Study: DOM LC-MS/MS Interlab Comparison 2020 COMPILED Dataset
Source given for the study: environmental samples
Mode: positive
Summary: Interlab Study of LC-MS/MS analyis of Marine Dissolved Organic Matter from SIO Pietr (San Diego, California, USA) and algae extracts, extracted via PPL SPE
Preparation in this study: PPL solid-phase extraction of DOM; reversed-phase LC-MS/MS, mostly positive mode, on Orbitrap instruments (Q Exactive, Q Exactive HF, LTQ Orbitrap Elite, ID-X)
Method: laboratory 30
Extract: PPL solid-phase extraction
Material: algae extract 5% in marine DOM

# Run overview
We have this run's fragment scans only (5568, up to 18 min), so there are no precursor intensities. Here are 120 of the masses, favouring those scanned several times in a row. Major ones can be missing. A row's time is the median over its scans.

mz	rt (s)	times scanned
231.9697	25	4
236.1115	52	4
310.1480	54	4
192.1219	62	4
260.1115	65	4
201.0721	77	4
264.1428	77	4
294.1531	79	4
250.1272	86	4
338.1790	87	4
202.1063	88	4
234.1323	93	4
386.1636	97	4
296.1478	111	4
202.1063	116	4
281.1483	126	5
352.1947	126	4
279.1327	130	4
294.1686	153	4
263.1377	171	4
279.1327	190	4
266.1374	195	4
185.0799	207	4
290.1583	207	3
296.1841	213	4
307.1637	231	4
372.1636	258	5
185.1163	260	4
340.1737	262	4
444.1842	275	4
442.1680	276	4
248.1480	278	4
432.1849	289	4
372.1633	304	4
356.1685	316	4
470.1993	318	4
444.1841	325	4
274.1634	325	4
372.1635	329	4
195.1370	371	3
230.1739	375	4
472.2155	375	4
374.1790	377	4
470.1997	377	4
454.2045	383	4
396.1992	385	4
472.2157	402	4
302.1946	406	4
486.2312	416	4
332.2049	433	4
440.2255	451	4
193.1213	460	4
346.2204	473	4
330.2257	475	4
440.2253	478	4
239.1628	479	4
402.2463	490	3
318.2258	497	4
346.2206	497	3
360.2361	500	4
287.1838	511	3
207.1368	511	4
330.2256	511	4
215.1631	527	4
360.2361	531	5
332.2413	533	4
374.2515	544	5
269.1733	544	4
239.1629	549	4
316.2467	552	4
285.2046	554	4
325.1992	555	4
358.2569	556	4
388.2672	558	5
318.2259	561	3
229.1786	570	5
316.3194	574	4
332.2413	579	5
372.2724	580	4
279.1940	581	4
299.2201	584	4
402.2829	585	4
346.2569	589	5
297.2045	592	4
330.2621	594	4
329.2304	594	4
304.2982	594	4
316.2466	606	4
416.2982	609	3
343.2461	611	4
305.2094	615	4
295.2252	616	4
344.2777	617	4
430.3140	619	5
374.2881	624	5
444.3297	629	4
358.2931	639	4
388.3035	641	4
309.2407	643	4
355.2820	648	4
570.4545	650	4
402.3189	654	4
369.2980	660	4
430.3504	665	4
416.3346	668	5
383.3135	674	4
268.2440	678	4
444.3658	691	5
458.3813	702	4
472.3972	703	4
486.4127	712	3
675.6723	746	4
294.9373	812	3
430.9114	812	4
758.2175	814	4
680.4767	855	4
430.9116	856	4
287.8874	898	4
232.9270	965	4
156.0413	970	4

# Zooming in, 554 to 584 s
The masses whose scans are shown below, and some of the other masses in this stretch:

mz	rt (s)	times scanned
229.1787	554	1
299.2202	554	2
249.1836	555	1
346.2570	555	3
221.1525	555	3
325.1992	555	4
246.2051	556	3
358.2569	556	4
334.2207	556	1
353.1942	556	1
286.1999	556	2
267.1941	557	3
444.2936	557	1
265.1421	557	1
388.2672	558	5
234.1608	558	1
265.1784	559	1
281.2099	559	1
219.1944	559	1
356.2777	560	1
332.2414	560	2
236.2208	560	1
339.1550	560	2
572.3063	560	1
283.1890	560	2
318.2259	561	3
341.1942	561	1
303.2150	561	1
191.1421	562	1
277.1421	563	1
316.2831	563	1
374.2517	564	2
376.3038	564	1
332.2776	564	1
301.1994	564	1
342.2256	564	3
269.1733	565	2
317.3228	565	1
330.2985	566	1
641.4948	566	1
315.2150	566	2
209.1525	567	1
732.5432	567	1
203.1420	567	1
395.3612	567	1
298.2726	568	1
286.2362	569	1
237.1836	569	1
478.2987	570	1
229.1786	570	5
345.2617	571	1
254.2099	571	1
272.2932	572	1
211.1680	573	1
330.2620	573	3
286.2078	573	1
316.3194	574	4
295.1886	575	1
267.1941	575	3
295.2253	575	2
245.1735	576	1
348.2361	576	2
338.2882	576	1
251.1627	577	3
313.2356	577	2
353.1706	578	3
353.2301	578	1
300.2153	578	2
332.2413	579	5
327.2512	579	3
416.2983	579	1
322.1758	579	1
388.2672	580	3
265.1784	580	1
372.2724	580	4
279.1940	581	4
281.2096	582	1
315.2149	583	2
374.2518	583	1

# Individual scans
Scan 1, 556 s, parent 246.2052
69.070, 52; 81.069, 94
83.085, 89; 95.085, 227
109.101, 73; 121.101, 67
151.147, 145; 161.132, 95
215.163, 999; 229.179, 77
The ion is C13H28NO3+.
Fragment ions:
m/z 69.070 C5H9+
m/z 81.069 C6H9+
m/z 83.085 C6H11+
m/z 95.085 C7H11+
m/z 109.101 C8H13+
m/z 121.101 C9H13+
m/z 151.147 C11H19+
m/z 161.132 C12H17+
m/z 215.163 C12H23O3+ loss of CH5N
m/z 229.179 C13H25O3+ loss of NH3

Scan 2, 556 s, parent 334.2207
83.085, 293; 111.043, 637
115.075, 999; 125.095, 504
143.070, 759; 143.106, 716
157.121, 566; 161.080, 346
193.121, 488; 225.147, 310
C16H32NO6+; most likely C16H28O6 as [M+NH4]+. No structure assigned.
Fragment ions:
m/z 83.085 C6H11+
m/z 111.043 C6H7O2+
m/z 115.075 C6H11O2+
m/z 125.095 C8H13O+
m/z 143.070 C7H11O3+
m/z 143.106 C8H15O2+
m/z 157.121 C9H17O2+
m/z 161.080 C7H13O4+
m/z 225.147 C13H21O3+

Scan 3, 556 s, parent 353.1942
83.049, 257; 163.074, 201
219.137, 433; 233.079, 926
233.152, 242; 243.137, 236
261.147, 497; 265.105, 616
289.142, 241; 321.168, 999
C19H29O6+; most likely C19H28O6 as [M+H]+. No structure assigned.
Fragment ions:
m/z 83.049 C5H7O+
m/z 163.074 C10H11O2+
m/z 219.137 C14H19O2+
m/z 233.152 C15H21O2+
m/z 243.137 C16H19O2+
m/z 261.147 C16H21O3+ loss of C3H8O3
m/z 265.105 C14H17O5+ loss of C5H12O
m/z 289.142 C17H21O4+
m/z 321.168 C18H25O5+ loss of CH4O

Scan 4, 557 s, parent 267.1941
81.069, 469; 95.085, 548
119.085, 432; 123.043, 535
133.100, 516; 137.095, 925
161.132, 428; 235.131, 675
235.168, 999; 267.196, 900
Mass differences fit CH4O to 235.168. By mass alone: 161.132 C12H17+, 137.095 C9H13O+, 133.100 C10H13+, 123.043 C7H7O2+, 119.085 C9H11+, 95.085 C7H11+, 81.069 C6H9+. Formula: undetermined. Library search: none.

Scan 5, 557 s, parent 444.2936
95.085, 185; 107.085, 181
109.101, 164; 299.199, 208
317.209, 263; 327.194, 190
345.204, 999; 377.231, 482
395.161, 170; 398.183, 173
C23H42NO7+; most likely C23H38O7 as [M+NH4]+. No structure assigned.
Fragment ions:
m/z 95.085 C7H11+
m/z 107.085 C8H11+
m/z 109.101 C8H13+
m/z 299.199 C20H27O2+
m/z 317.209 C20H29O3+
m/z 327.194 C21H27O3+
m/z 345.204 C21H29O4+

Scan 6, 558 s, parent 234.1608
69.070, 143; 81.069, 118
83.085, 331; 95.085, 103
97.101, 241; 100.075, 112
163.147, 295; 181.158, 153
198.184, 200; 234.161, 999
Tentatively 12-chlorododecanamide, NC(=O)CCCCCCCCCCCCl or a related isomer (C12H24ClNO, [M+H]+).
Fragment ions:
m/z 69.070 C5H9+
m/z 81.069 C6H9+
m/z 83.085 C6H11+
m/z 95.085 C7H11+
m/z 97.101 C7H13+
m/z 100.075 C5H10NO+
m/z 198.184 C12H24NO+ loss of HCl
m/z 234.161 precursor

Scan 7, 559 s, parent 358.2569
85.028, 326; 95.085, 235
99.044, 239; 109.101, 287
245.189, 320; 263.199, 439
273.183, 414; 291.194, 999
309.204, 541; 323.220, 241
The ion is C19H36NO5+.
Fragment ions:
m/z 85.028 C4H5O2+
m/z 95.085 C7H11+
m/z 99.044 C5H7O2+
m/z 109.101 C8H13+
m/z 245.189 C17H25O+
m/z 263.199 C17H27O2+
m/z 273.183 C18H25O2+
m/z 291.194 C18H27O3+
m/z 309.204 C18H29O4+
m/z 323.220 C19H31O4+ loss of H2O + NH3

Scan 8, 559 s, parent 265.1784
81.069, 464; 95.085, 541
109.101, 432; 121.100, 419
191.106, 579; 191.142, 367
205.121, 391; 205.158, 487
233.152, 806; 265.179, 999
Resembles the [M+H-H2O]+ spectrum of 2-Methyl-6-methylidene-9-propan-2-yl-11-oxatricyclo[6.2.1.01,5]undecan-8-ol (C=C1CC2(O)OC3(CC2C(C)C)C(C)CCC13, m/z 219.1743); the precursor differs by +CH2O2. That gives C16H25O3+. Treat the relationship as a lead only.
Fragment ions:
m/z 81.069 C6H9+
m/z 95.085 C7H11+
m/z 109.101 C8H13+
m/z 121.100 C9H13+
m/z 191.106 C12H15O2+ loss of C4H10O
m/z 191.142 C13H19O+ loss of C3H6O2
m/z 205.121 C13H17O2+ loss of C3H8O
m/z 265.179 precursor

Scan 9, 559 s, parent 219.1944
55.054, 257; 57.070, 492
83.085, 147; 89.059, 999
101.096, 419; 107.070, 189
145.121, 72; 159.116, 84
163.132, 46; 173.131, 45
The ion is C12H27O3+.
Fragment ions:
m/z 55.054 C4H7+
m/z 57.070 C4H9+
m/z 83.085 C6H11+
m/z 101.096 C6H13O+
m/z 107.070 C4H11O3+
m/z 145.121 C8H17O2+ loss of C4H10O
m/z 163.132 C8H19O3+ loss of C4H8

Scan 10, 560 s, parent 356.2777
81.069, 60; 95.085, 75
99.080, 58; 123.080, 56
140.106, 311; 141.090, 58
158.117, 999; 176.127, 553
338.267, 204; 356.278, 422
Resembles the [M+H]+ spectrum of a known compound (CC(C)CC1NC(=O)CCCCCCCC(C)OC(=O)CC1O, m/z 328.2482); the precursor differs by +C2H4. Formula C20H37NO4, [M+H]+. The scaffold is a hypothesis.
Fragment ions:
m/z 123.080 C8H11O+
m/z 140.106 C8H14NO+
m/z 158.117 C8H16NO2+
m/z 176.127 C8H18NO3+
m/z 338.267 C20H36NO3+ loss of H2O
m/z 356.278 precursor

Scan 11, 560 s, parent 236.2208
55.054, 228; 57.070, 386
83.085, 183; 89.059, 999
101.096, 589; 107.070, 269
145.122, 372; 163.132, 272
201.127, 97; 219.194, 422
[M+NH4]+ of C12H26O3, probably 1-[2-(2-butoxyethoxy)ethoxy]butane, CCCCOCCOCCOCCCC.
Fragment ions:
m/z 55.054 C4H7+
m/z 57.070 C4H9+
m/z 83.085 C6H11+
m/z 101.096 C6H13O+
m/z 107.070 C4H11O3+
m/z 163.132 C8H19O3+ loss of C4H11N
m/z 219.194 C12H27O3+ loss of NH3
Ranked candidates for C12H26O3 [M+NH4]+:
74% 1-[2-(2-butoxyethoxy)ethoxy]butane, CCCCOCCOCCOCCCC
26% not listed

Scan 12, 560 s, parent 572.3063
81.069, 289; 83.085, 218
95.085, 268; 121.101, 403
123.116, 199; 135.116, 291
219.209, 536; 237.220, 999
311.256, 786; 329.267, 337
Probably SQMG 16:1, C25H46O11S, as [M+NH4]+.
Fragment ions:
m/z 81.069 C6H9+
m/z 83.085 C6H11+
m/z 95.085 C7H11+
m/z 121.101 C9H13+
m/z 123.116 C9H15+
m/z 135.116 C10H15+
m/z 219.209 C16H27+
m/z 237.220 C16H29O+
m/z 311.256 C19H35O3+
m/z 329.267 C19H37O4+

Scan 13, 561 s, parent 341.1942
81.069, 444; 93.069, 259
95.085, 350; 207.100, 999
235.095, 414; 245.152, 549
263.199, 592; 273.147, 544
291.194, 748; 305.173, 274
C18H29O6+; most likely C18H28O6 as [M+H]+. No structure assigned.
Fragment ions:
m/z 81.069 C6H9+
m/z 93.069 C7H9+
m/z 95.085 C7H11+
m/z 207.100 C12H15O3+
m/z 245.152 C16H21O2+
m/z 263.199 C17H27O2+ loss of CH2O4
m/z 273.147 C17H21O3+
m/z 305.173 C18H25O4+ loss of 2 H2O

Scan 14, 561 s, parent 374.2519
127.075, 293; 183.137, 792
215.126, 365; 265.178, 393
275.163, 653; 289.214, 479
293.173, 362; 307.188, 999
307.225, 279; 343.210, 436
C19H36NO6+; most likely C19H32O6 as [M+NH4]+. No structure assigned.
Fragment ions:
m/z 127.075 C7H11O2+
m/z 183.137 C11H19O2+
m/z 215.126 C11H19O4+
m/z 265.178 C16H25O3+
m/z 275.163 C17H23O3+
m/z 293.173 C17H25O4+
m/z 307.188 C18H27O4+
m/z 343.210 C18H31O6+ loss of CH5N

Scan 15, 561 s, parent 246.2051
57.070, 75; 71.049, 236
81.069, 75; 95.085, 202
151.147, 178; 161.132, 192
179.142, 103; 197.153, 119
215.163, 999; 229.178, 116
The ion is C13H28NO3+.
Fragment ions:
m/z 57.070 C4H9+
m/z 71.049 C4H7O+
m/z 81.069 C6H9+
m/z 95.085 C7H11+
m/z 151.147 C11H19+
m/z 161.132 C12H17+
m/z 179.142 C12H19O+
m/z 197.153 C12H21O2+
m/z 215.163 C12H23O3+ loss of CH5N
m/z 229.178 C13H25O3+ loss of NH3

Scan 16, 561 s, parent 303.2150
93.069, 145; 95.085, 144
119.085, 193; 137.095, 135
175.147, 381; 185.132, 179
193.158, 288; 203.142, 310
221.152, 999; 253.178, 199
C16H31O5+; most likely C16H30O5 as [M+H]+. No structure assigned.
Fragment ions:
m/z 93.069 C7H9+
m/z 95.085 C7H11+
m/z 119.085 C9H11+
m/z 137.095 C9H13O+
m/z 175.147 C13H19+
m/z 185.132 C14H17+
m/z 193.158 C13H21O+
m/z 203.142 C14H19O+
m/z 221.152 C14H21O2+
m/z 253.178 C15H25O3+

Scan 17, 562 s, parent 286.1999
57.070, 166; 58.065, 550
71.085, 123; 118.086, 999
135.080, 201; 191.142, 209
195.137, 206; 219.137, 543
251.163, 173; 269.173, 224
The ion is C15H28NO4+.
Fragment ions:
m/z 57.070 C4H9+
m/z 71.085 C5H11+
m/z 135.080 C9H11O+
m/z 191.142 C13H19O+
m/z 195.137 C12H19O2+ loss of C3H9NO2
m/z 219.137 C14H19O2+
m/z 251.163 C15H23O3+ loss of H2O + NH3
m/z 269.173 C15H25O4+ loss of NH3

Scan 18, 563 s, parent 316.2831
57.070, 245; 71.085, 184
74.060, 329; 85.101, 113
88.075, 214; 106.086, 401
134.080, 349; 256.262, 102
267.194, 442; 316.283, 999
The ion is C18H38NO3+.
Fragment ions:
m/z 57.070 C4H9+
m/z 71.085 C5H11+
m/z 85.101 C6H13+
m/z 256.262 C16H34NO+ loss of C2H4O2
m/z 316.283 precursor

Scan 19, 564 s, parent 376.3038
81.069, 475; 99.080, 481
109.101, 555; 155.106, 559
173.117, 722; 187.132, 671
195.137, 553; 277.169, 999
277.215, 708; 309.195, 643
C20H42NO5+; most likely C20H38O5 as [M+NH4]+. No structure assigned. Likely class: Fatty Acyls.
Fragment ions:
m/z 81.069 C6H9+
m/z 99.080 C6H11O+
m/z 109.101 C8H13+
m/z 155.106 C9H15O2+
m/z 173.117 C9H17O3+
m/z 187.132 C10H19O3+
m/z 195.137 C12H19O2+
m/z 277.215 C18H29O2+

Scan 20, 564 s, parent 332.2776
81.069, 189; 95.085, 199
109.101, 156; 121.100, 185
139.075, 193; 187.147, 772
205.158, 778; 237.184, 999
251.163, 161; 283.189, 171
C18H38NO4+; most likely C18H34O4 as [M+NH4]+. No structure assigned. Some main peaks are unassigned, so the spectrum may be mixed.

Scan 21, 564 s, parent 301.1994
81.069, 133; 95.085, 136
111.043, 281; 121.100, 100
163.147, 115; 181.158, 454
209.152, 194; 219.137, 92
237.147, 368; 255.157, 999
C16H29O5+; most likely C16H28O5 as [M+H]+. No structure assigned.
Fragment ions:
m/z 81.069 C6H9+
m/z 95.085 C7H11+
m/z 111.043 C6H7O2+
m/z 121.100 C9H13+
m/z 163.147 C12H19+
m/z 181.158 C12H21O+
m/z 209.152 C13H21O2+ loss of C3H8O3
m/z 219.137 C14H19O2+
m/z 237.147 C14H21O3+
m/z 255.157 C14H23O4+ loss of C2H6O

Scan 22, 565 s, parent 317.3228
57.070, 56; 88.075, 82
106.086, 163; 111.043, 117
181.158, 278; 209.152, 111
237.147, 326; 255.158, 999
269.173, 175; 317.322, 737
The ion is C19H42NO2+. What was isolated is the M+1 isotope of that ion.

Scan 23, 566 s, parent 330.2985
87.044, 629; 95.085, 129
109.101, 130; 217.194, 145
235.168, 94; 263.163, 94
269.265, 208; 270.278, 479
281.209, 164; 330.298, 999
Tentative composition C19H40NO3+.
Fragment ions:
m/z 87.044 C4H7O2+
m/z 95.085 C7H11+
m/z 109.101 C8H13+
m/z 217.194 C16H25+
m/z 270.278 C17H36NO+ loss of C2H4O2
m/z 330.298 precursor

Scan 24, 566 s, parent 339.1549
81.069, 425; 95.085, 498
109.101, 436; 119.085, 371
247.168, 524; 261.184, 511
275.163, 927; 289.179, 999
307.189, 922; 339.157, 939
Elutes with scan 21, and the two masses fit one molecule, C16H28O5, as [M+H]+ there and [M+K]+ here. Without that clue: By mass alone: 119.085 C9H11+, 109.101 C8H13+, 95.085 C7H11+, 81.069 C6H9+. Formula: undetermined. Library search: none.

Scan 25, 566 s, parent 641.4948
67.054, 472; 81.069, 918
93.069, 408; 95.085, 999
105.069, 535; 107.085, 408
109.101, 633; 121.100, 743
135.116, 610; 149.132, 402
C37H69O8+; most likely C37H68O8 as [M+H]+. No structure assigned.
Fragment ions:
m/z 67.054 C5H7+
m/z 81.069 C6H9+
m/z 93.069 C7H9+
m/z 95.085 C7H11+
m/z 105.069 C8H9+
m/z 107.085 C8H11+
m/z 109.101 C8H13+
m/z 121.100 C9H13+
m/z 135.116 C10H15+
m/z 149.132 C11H17+

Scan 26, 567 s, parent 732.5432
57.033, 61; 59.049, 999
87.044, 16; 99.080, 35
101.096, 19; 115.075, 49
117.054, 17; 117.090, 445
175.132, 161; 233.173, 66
C36H74O13, seen as [M+NH4]+; assigned to PPG (12), CC(O)COC(C)COC(C)COC(C)COC(C)COC(C)COC(C)COC(C)COC(C)COC(C)COC(C)COC(C)CO. Likely class: Organooxygen compounds.
Fragment ions:
m/z 57.033 C3H5O+
m/z 59.049 C3H7O+
m/z 115.075 C6H11O2+
m/z 117.090 C6H13O2+
m/z 175.132 C9H19O3+
m/z 233.173 C12H25O4+
Ranked candidates for C36H74O13 [M+NH4]+:
95% PPG (12), CC(O)COC(C)COC(C)COC(C)COC(C)COC(C)COC(C)COC(C)COC(C)COC(C)COC(C)COC(C)CO
5% not listed

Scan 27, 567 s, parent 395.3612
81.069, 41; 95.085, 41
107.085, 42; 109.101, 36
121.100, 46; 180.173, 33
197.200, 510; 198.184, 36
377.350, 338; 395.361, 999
Tentative composition C24H47N2O2+.
Fragment ions:
m/z 81.069 C6H9+
m/z 95.085 C7H11+
m/z 107.085 C8H11+
m/z 109.101 C8H13+
m/z 121.100 C9H13+
m/z 180.173 C12H22N+
m/z 197.200 C12H25N2+
m/z 198.184 C12H24NO+
m/z 377.350 C24H45N2O+ loss of H2O
m/z 395.361 precursor

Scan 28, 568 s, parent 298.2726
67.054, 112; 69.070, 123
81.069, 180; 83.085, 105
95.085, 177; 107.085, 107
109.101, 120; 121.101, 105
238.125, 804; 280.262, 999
The ion is C18H36NO2+.
Fragment ions:
m/z 67.054 C5H7+
m/z 69.070 C5H9+
m/z 81.069 C6H9+
m/z 83.085 C6H11+
m/z 95.085 C7H11+
m/z 107.085 C8H11+
m/z 109.101 C8H13+
m/z 121.101 C9H13+
m/z 280.262 C18H34NO+ loss of H2O

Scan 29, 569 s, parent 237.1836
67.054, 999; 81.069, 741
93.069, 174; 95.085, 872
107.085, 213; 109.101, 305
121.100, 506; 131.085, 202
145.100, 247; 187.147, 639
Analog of FA 18:3 methyl ester; mass difference -56.0626, -C4H8. Ion C15H25O2+, neutral C15H24O2. Probably C4H8 fewer (shorter chain); the site is not known. The formula is firmer than the structure.
Fragment ions:
m/z 67.054 C5H7+
m/z 81.069 C6H9+
m/z 93.069 C7H9+
m/z 95.085 C7H11+
m/z 107.085 C8H11+
m/z 109.101 C8H13+
m/z 121.100 C9H13+
m/z 187.147 C14H19+

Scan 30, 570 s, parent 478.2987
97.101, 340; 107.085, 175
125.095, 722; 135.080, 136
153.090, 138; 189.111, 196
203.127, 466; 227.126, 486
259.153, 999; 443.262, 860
Tentative composition C23H44NO9+.
Fragment ions:
m/z 97.101 C7H13+
m/z 107.085 C8H11+
m/z 125.095 C8H13O+
m/z 135.080 C9H11O+
m/z 153.090 C9H13O2+
m/z 189.111 C9H17O4+
m/z 203.127 C10H19O4+
m/z 227.126 C12H19O4+
m/z 259.153 C13H23O5+
m/z 443.262 C23H39O8+ loss of H2O + NH3

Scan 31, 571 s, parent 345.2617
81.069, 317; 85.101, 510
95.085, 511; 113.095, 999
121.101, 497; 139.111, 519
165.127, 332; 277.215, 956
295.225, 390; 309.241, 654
Tentatively the lipid FA 18:1;O3 methyl ester (C19H36O5, [M+H]+).
Fragment ions:
m/z 81.069 C6H9+
m/z 85.101 C6H13+
m/z 95.085 C7H11+
m/z 113.095 C7H13O+
m/z 121.101 C9H13+
m/z 139.111 C9H15O+
m/z 165.127 C11H17O+
m/z 277.215 C18H29O2+
m/z 295.225 C18H31O3+
m/z 309.241 C19H33O3+ loss of 2 H2O

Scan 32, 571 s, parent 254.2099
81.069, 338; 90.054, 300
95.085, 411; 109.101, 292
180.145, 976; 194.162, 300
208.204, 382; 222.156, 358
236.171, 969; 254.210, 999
The ion is C15H28NO2+.
Fragment ions:
m/z 81.069 C6H9+
m/z 90.054 C3H8NO2+
m/z 95.085 C7H11+
m/z 109.101 C8H13+
m/z 208.204 C14H26N+ loss of CH2O2
m/z 254.210 precursor

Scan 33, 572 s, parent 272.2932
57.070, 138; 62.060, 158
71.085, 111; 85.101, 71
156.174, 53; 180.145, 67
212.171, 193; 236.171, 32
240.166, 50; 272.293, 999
C17H38NO+; most likely C17H37NO as [M+H]+. No structure assigned.
Fragment ions:
m/z 57.070 C4H9+
m/z 62.060 C2H8NO+
m/z 71.085 C5H11+
m/z 85.101 C6H13+
m/z 156.174 C10H22N+
m/z 272.293 precursor

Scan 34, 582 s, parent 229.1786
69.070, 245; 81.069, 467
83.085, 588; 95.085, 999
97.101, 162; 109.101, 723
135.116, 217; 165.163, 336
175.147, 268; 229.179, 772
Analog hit: Dodecanedioic acid | O=C(O)CCCCCCCCCCC(=O)O | [M+H-H2O]+ | delta +16.0313 | +CH4. That gives C13H25O3+. The link is tentative.
Fragment ions:
m/z 69.070 C5H9+
m/z 81.069 C6H9+
m/z 83.085 C6H11+
m/z 95.085 C7H11+
m/z 97.101 C7H13+
m/z 109.101 C8H13+
m/z 135.116 C10H15+
m/z 165.163 C12H21+ loss of CH2O2 + H2O
m/z 175.147 C13H19+ loss of 3 H2O
m/z 229.179 precursor

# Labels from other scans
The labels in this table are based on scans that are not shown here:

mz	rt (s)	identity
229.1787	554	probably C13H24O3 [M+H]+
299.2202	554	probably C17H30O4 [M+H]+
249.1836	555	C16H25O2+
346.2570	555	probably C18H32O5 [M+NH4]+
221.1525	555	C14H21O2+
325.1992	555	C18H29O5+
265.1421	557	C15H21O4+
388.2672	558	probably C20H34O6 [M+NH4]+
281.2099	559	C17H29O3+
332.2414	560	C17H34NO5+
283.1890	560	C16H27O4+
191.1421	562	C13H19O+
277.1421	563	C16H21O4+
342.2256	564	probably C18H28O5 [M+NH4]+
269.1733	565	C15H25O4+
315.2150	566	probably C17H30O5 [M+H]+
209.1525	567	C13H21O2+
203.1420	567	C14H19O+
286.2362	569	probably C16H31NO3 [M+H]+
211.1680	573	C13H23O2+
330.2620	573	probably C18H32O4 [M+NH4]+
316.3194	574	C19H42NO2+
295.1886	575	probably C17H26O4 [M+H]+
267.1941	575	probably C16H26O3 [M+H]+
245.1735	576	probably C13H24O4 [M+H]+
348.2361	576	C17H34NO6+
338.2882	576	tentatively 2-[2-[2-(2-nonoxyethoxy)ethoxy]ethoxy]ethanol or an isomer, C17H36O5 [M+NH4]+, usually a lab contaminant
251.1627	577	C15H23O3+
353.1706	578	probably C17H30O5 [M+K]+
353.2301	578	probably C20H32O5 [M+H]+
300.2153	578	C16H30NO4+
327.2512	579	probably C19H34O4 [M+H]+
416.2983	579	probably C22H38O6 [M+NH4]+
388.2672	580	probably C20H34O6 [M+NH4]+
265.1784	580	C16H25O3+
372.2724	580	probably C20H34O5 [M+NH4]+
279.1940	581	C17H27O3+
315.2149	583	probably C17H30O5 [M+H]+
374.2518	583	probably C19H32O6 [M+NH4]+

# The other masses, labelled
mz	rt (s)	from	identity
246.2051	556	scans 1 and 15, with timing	probably [M+NH4]+ of the molecule that gives 229.1787 (C13H24O3)
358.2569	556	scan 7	C19H36NO5+
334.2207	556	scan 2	probably C16H28O6 [M+NH4]+
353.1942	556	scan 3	probably C19H28O6 [M+H]+
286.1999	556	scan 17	C15H28NO4+
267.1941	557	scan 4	unassigned
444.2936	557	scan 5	probably C23H38O7 [M+NH4]+
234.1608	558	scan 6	tentatively 12-chlorododecanamide or an isomer, C12H24ClNO [M+H]+
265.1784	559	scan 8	C16H25O3+
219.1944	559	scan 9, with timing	probably [M+H]+ of the molecule that gives 236.2208 (likely 1-[2-(2-butoxyethoxy)ethoxy]butane), usually a lab contaminant
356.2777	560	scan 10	probably C20H37NO4 [M+H]+
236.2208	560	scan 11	likely 1-[2-(2-butoxyethoxy)ethoxy]butane, C12H26O3 [M+NH4]+, usually a lab contaminant
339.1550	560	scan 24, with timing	probably [M+K]+ of the molecule that gives 301.1994 (C16H28O5)
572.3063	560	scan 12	likely SQMG 16:1, C25H46O11S [M+NH4]+
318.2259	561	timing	probably [M+NH4]+ of the molecule that gives 301.1994 (C16H28O5)
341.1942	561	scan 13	probably C18H28O6 [M+H]+
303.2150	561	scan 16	probably C16H30O5 [M+H]+
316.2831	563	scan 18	C18H38NO3+
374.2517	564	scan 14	probably C19H32O6 [M+NH4]+
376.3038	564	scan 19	probably C20H38O5 [M+NH4]+
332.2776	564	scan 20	probably C18H34O4 [M+NH4]+ (the spectrum may be mixed)
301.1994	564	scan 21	probably C16H28O5 [M+H]+
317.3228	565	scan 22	perhaps an isotope peak of C19H42NO2+
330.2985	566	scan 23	tentatively C19H40NO3+
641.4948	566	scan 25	probably C37H68O8 [M+H]+
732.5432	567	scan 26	PPG (12), C36H74O13 [M+NH4]+, usually a lab contaminant
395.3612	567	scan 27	tentatively C24H47N2O2+
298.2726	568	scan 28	C18H36NO2+
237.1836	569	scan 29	C15H25O2+
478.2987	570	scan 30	tentatively C23H44NO9+
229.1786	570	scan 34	C13H25O3+
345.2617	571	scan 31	tentatively FA 18:1;O3 methyl ester, C19H36O5 [M+H]+
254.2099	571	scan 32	C15H28NO2+
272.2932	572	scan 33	probably C17H37NO [M+H]+
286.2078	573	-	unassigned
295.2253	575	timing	probably [M+H-H2O]+ of the molecule that gives 330.2620 (C18H32O4)
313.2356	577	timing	probably [M+H]+ of the molecule that gives 330.2620 (C18H32O4)
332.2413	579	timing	probably [M+NH4]+ of the molecule that gives 315.2149 (C17H30O5)
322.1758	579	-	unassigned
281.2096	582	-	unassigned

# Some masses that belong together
- At 554 s, 2 masses probably come from one molecule, C13H24O3: 229.1787 [M+H]+ and 246.2051 [M+NH4]+.
- At 560 s, 2 masses probably come from one molecule, likely 1-[2-(2-butoxyethoxy)ethoxy]butane (C12H26O3), usually a lab contaminant: 236.2208 [M+NH4]+ and 219.1944 [M+H]+.
- At 564 s, 3 masses probably come from one molecule, C16H28O5: 301.1994 [M+H]+, 318.2259 [M+NH4]+ and 339.1550 [M+K]+.
- At 573 s, 3 masses probably come from one molecule, C18H32O4: 330.2620 [M+NH4]+, 313.2356 [M+H]+ and 295.2253 [M+H-H2O]+.
- At 583 s, 2 masses probably come from one molecule, C17H30O5: 315.2149 [M+H]+ and 332.2413 [M+NH4]+.